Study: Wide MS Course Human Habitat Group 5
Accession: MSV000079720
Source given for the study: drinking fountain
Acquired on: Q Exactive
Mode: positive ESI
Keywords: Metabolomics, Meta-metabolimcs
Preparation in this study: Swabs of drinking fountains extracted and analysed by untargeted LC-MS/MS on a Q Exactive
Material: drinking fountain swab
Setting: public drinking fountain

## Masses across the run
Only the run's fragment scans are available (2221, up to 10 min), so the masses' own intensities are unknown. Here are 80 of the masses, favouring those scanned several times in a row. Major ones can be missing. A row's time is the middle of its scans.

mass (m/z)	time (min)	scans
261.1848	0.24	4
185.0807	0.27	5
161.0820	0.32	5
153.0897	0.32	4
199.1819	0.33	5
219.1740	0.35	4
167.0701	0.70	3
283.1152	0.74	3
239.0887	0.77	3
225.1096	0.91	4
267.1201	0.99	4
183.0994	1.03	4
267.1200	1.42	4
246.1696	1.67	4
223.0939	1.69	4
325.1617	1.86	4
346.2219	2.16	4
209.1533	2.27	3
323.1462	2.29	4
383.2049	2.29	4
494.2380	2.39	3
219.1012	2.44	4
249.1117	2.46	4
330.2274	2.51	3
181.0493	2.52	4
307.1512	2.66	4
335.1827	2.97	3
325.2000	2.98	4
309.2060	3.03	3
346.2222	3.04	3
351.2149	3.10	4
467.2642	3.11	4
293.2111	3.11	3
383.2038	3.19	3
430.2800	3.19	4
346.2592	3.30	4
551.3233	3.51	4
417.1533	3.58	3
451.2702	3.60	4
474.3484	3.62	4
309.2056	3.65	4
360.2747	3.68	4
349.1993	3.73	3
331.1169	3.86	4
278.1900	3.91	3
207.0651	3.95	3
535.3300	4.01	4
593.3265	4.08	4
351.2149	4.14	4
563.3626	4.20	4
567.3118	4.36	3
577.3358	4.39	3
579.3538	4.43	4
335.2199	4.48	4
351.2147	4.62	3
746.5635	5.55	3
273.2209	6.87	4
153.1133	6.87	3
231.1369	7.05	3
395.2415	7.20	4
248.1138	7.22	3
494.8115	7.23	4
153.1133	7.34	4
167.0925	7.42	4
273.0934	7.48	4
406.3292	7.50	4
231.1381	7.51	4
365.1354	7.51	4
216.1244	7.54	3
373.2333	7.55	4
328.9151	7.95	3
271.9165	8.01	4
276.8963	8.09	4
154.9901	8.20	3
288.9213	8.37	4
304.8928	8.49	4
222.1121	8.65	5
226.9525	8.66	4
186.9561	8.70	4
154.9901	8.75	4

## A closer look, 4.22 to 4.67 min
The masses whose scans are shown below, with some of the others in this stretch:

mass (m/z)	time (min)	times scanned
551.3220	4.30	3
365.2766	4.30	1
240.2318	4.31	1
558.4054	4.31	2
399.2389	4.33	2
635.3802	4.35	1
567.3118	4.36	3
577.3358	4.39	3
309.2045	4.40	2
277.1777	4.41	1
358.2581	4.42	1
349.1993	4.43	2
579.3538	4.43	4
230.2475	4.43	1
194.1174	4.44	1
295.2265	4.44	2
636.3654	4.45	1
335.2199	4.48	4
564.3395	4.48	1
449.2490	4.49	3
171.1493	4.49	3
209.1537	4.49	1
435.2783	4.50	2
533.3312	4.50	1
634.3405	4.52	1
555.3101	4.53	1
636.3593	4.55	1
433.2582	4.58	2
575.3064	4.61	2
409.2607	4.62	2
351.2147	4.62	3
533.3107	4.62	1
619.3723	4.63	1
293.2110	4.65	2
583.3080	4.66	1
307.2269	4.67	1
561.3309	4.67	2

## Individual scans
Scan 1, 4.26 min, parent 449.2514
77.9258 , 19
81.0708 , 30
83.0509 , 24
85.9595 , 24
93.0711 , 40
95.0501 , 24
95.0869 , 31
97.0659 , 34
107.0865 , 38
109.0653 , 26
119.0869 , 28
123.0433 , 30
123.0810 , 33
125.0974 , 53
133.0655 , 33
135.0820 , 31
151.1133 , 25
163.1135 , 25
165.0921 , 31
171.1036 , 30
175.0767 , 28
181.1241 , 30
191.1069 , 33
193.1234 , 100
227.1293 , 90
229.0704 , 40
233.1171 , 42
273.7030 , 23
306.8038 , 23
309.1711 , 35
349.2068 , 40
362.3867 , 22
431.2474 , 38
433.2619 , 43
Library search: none. No confident formula. Small ions: 109.0653 C7H9O+, 107.0865 C8H11+.

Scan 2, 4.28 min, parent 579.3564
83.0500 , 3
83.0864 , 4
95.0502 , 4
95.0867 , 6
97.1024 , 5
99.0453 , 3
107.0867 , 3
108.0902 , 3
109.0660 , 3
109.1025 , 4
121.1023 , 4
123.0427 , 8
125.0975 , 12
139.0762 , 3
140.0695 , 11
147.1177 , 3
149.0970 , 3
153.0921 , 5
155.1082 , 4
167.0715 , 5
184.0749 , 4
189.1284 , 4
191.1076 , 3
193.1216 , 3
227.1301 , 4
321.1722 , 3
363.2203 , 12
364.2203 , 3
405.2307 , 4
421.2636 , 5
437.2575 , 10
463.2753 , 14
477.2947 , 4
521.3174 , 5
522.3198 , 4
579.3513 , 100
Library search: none. No confident formula. Small ions: 149.0970 C10H13O+, 147.1177 C11H15+, 139.0762 C8H11O2+, 83.0864 C6H11+, 83.0500 C5H7O+.

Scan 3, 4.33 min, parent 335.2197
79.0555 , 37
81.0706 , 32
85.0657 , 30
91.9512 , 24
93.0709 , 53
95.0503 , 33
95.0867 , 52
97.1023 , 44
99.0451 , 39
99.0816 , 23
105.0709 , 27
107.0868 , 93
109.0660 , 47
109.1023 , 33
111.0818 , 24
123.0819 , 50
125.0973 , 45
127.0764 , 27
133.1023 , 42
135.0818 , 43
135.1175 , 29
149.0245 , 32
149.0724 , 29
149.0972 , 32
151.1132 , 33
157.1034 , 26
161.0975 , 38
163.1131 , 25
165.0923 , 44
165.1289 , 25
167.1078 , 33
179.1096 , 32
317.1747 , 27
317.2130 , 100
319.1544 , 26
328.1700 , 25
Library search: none. No confident formula. Small ions: 135.1175 C10H15+, 85.0657 C5H9O+, 81.0706 C6H9+.

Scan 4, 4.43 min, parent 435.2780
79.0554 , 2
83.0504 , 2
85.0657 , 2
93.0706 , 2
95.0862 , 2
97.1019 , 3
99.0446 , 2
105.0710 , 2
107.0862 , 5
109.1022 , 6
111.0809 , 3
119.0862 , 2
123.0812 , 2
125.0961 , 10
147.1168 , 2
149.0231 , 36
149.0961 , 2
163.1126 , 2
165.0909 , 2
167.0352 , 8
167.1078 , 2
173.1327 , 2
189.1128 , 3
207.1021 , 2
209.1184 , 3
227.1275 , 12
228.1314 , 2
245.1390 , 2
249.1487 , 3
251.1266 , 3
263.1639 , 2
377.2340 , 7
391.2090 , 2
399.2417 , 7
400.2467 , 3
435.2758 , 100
Best ion formula, uncertain: C21H40NO8+. The selected precursor is its M+1 isotope peak.

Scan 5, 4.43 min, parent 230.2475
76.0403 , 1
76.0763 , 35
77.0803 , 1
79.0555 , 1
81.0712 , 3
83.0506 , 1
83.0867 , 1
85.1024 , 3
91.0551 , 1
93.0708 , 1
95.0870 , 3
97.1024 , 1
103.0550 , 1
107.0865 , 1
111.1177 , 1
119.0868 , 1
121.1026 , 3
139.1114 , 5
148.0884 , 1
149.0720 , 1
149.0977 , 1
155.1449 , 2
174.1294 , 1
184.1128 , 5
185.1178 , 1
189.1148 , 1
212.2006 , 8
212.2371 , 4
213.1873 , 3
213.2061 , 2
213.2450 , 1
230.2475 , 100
C14H32NO+; most likely C14H31NO as [M+H]+. No structure assigned.
Peaks:
- m/z 76.0763 C3H10NO+
- m/z 212.2371 C14H30N+
- m/z 230.2475 C14H32NO+ (precursor)

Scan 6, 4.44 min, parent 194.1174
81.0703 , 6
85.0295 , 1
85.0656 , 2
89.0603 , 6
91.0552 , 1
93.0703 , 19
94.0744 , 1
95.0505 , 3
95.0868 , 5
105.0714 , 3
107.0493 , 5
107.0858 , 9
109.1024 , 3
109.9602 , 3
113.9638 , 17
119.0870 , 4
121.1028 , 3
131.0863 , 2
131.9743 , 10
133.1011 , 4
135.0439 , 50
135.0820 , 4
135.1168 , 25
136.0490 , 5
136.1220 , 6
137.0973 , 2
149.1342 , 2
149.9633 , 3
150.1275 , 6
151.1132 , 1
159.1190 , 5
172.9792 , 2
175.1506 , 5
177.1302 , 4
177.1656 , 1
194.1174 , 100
C11H16NO2+; most likely C11H15NO2 as [M+H]+. No structure assigned.
Peaks:
- m/z 81.0703 C6H9+
- m/z 93.0703 C7H9+
- m/z 107.0493 C7H7O+
- m/z 107.0858 C8H11+
- m/z 133.1011 C10H13+
- m/z 135.0439 C8H7O2+
- m/z 135.1168 C10H15+
- m/z 150.1275 C10H16N+
- m/z 194.1174 C11H16NO2+ (precursor)

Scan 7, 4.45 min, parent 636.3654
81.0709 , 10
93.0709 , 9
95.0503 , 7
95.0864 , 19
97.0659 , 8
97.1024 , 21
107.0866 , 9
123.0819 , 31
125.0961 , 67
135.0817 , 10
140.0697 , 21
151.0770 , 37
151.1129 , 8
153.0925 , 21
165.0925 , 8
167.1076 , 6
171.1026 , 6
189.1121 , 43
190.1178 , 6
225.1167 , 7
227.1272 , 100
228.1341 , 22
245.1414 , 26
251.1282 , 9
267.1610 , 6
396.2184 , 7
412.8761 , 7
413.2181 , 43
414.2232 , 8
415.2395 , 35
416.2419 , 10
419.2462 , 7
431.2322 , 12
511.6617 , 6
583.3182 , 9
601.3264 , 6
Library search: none. No confident formula. Small ions: 171.1026 C9H15O3+, 167.1076 C10H15O2+, 95.0864 C7H11+.

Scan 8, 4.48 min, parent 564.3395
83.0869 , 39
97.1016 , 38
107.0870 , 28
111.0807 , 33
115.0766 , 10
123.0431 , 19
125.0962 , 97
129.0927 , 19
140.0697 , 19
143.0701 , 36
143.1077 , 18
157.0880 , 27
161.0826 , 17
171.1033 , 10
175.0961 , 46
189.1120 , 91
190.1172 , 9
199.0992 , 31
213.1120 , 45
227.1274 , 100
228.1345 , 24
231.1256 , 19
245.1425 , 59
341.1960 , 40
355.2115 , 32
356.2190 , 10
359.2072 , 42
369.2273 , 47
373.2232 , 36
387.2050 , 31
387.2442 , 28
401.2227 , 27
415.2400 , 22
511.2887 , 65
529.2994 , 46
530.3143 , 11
Ion formula C27H50NO11+; adduct and structure open.
Peaks:
- m/z 97.1016 C7H13+
- m/z 111.0807 C7H11O+
- m/z 143.0701 C7H11O3+
- m/z 143.1077 C8H15O2+
- m/z 157.0880 C11H11N+•
- m/z 175.0961 C8H15O4+
- m/z 189.1120 C9H17O4+
- m/z 199.0992 C13H13NO+•
- m/z 213.1120 C11H17O4+
- m/z 227.1274 C12H19O4+
- m/z 231.1256 C14H17NO2+•
- m/z 245.1425 C15H19NO2+•
- m/z 341.1960 C18H29O6+
- m/z 355.2115 C19H31O6+
- m/z 356.2190 C19H32O6+•
- m/z 359.2072 C18H31O7+
- m/z 369.2273 C20H33O6+
- m/z 373.2232 C19H33O7+
- m/z 511.2887 C27H43O9+
- m/z 529.2994 C27H45O10+

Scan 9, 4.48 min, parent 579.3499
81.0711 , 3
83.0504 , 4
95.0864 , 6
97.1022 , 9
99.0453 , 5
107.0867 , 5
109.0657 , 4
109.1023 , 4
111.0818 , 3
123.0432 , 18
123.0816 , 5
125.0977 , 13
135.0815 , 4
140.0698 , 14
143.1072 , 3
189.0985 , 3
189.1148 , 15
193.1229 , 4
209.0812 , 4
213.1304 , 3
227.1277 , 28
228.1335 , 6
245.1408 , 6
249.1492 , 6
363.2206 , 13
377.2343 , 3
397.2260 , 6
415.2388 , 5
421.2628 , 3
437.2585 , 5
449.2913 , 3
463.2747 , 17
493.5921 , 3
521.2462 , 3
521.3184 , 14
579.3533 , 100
Best ion formula, uncertain: C32H51O9+. This scan alone may not settle the call.

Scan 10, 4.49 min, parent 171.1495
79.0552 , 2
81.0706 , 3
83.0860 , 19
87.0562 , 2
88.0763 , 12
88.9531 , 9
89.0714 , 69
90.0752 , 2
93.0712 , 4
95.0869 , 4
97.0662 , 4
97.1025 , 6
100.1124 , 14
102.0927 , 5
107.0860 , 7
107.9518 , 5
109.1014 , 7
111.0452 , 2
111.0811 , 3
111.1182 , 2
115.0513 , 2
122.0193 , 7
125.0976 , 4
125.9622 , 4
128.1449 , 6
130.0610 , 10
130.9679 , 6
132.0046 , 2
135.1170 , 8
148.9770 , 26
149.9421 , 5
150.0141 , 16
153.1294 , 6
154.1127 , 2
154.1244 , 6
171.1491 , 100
C9H19N2O+; most likely C9H18N2O as [M+H]+. No structure assigned.
Peaks:
- m/z 81.0706 C6H9+
- m/z 83.0860 C6H11+
- m/z 88.0763 C4H10NO+
- m/z 89.0714 C3H9N2O+
- m/z 100.1124 C6H14N+
- m/z 107.0860 C8H11+
- m/z 109.1014 C8H13+
- m/z 111.0811 C7H11O+
- m/z 171.1491 C9H19N2O+ (precursor)
Candidates for C9H18N2O [M+H]+, with the chance of each:
- 1-Cyclohexyl-3-ethylurea, CCNC(=O)NC1CCCCC1 0.13
- none of these 0.87

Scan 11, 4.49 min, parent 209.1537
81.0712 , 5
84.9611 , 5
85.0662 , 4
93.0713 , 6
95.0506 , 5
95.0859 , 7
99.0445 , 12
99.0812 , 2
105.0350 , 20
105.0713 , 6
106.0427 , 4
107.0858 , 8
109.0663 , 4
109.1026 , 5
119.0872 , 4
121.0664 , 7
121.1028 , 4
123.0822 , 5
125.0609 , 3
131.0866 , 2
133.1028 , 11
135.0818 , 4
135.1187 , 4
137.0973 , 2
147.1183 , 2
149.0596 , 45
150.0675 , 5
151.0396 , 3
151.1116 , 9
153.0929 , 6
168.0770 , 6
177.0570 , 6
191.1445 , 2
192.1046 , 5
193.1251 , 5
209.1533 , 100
Ion formula C13H21O2+; adduct and structure open. This scan alone may not settle the call.

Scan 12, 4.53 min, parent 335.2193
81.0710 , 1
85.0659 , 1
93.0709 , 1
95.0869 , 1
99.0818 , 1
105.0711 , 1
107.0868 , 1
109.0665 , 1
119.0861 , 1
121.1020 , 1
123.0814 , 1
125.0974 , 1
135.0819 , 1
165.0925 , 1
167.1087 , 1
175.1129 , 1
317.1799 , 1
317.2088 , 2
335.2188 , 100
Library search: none. No confident formula. Mass differences fit H2O to 317.2088. Small ions: 121.1020 C9H13+, 119.0861 C9H11+.

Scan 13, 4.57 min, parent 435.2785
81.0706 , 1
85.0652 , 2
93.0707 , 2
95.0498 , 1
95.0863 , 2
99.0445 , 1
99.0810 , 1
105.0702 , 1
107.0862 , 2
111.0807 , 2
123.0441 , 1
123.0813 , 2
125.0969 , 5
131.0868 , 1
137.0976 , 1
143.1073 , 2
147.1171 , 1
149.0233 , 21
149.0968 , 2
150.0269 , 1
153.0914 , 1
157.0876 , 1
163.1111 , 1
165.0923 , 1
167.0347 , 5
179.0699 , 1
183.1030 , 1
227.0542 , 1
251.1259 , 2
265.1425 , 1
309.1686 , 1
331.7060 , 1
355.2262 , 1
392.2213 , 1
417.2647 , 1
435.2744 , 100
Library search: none. No confident formula. Small ions: 149.0968 C10H13O+, 143.1073 C8H15O2+, 111.0807 C7H11O+, 107.0862 C8H11+, 105.0702 C8H9+, 99.0445 C5H7O2+, 95.0863 C7H11+, 95.0498 C6H7O+, 93.0707 C7H9+, 85.0652 C5H9O+, 81.0706 C6H9+.

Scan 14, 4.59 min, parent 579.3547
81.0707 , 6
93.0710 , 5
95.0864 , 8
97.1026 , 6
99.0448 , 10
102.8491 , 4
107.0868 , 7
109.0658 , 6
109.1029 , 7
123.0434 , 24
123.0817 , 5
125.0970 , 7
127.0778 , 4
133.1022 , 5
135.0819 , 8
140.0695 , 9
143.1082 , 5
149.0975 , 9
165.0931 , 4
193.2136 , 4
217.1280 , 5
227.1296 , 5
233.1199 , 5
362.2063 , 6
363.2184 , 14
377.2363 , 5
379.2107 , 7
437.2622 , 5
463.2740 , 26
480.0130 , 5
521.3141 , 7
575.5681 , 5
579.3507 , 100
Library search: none. No confident formula. Small ions: 99.0448 C5H7O2+, 95.0864 C7H11+, 81.0707 C6H9+.

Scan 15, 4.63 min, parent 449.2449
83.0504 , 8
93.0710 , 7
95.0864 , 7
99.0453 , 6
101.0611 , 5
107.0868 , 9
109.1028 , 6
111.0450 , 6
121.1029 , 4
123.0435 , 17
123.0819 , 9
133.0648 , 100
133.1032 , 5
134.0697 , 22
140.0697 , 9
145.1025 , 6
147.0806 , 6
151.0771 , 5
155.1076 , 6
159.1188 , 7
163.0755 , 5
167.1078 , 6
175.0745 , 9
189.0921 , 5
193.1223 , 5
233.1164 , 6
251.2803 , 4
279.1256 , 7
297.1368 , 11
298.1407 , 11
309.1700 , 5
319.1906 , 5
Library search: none. No confident formula. Small ions: 155.1076 C9H15O2+, 95.0864 C7H11+.

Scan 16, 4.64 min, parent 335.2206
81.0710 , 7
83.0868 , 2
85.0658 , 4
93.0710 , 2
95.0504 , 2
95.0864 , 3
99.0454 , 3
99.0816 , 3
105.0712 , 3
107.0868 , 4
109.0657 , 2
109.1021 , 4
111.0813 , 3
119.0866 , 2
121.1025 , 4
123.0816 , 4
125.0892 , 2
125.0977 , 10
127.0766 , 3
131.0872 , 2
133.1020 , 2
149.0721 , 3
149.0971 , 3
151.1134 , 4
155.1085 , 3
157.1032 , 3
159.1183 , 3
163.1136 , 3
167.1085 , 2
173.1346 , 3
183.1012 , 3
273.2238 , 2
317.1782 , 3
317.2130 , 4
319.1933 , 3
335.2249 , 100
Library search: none. No confident formula. Small ions: 133.1020 C10H13+, 111.0813 C7H11O+, 109.1021 C8H13+, 109.0657 C7H9O+, 95.0864 C7H11+.

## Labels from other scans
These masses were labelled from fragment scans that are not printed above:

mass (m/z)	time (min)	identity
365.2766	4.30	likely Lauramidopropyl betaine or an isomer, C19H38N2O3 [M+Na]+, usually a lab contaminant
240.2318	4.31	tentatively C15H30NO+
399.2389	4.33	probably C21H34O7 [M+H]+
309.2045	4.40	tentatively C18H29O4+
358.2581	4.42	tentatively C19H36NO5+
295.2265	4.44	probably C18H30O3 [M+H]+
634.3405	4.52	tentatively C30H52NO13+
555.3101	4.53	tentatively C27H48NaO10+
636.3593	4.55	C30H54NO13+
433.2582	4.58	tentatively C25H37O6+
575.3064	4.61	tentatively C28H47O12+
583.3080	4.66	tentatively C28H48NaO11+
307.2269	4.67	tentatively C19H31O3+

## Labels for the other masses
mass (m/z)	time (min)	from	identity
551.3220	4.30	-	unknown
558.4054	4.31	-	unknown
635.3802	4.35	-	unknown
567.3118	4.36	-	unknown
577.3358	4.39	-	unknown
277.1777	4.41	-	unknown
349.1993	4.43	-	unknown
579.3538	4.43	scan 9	tentatively C32H51O9+
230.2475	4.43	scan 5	probably C14H31NO [M+H]+
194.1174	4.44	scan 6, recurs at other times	probably C11H15NO2 [M+H]+ (perhaps background, or a peak's tail)
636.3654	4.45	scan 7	unknown
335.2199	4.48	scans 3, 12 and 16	unknown
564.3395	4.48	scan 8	C27H50NO11+
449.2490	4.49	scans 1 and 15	unknown
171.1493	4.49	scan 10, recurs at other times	probably C9H18N2O [M+H]+ (perhaps background, or a peak's tail)
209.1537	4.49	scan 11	probably C13H21O2+
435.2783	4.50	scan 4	perhaps an isotope peak of C21H40NO8+
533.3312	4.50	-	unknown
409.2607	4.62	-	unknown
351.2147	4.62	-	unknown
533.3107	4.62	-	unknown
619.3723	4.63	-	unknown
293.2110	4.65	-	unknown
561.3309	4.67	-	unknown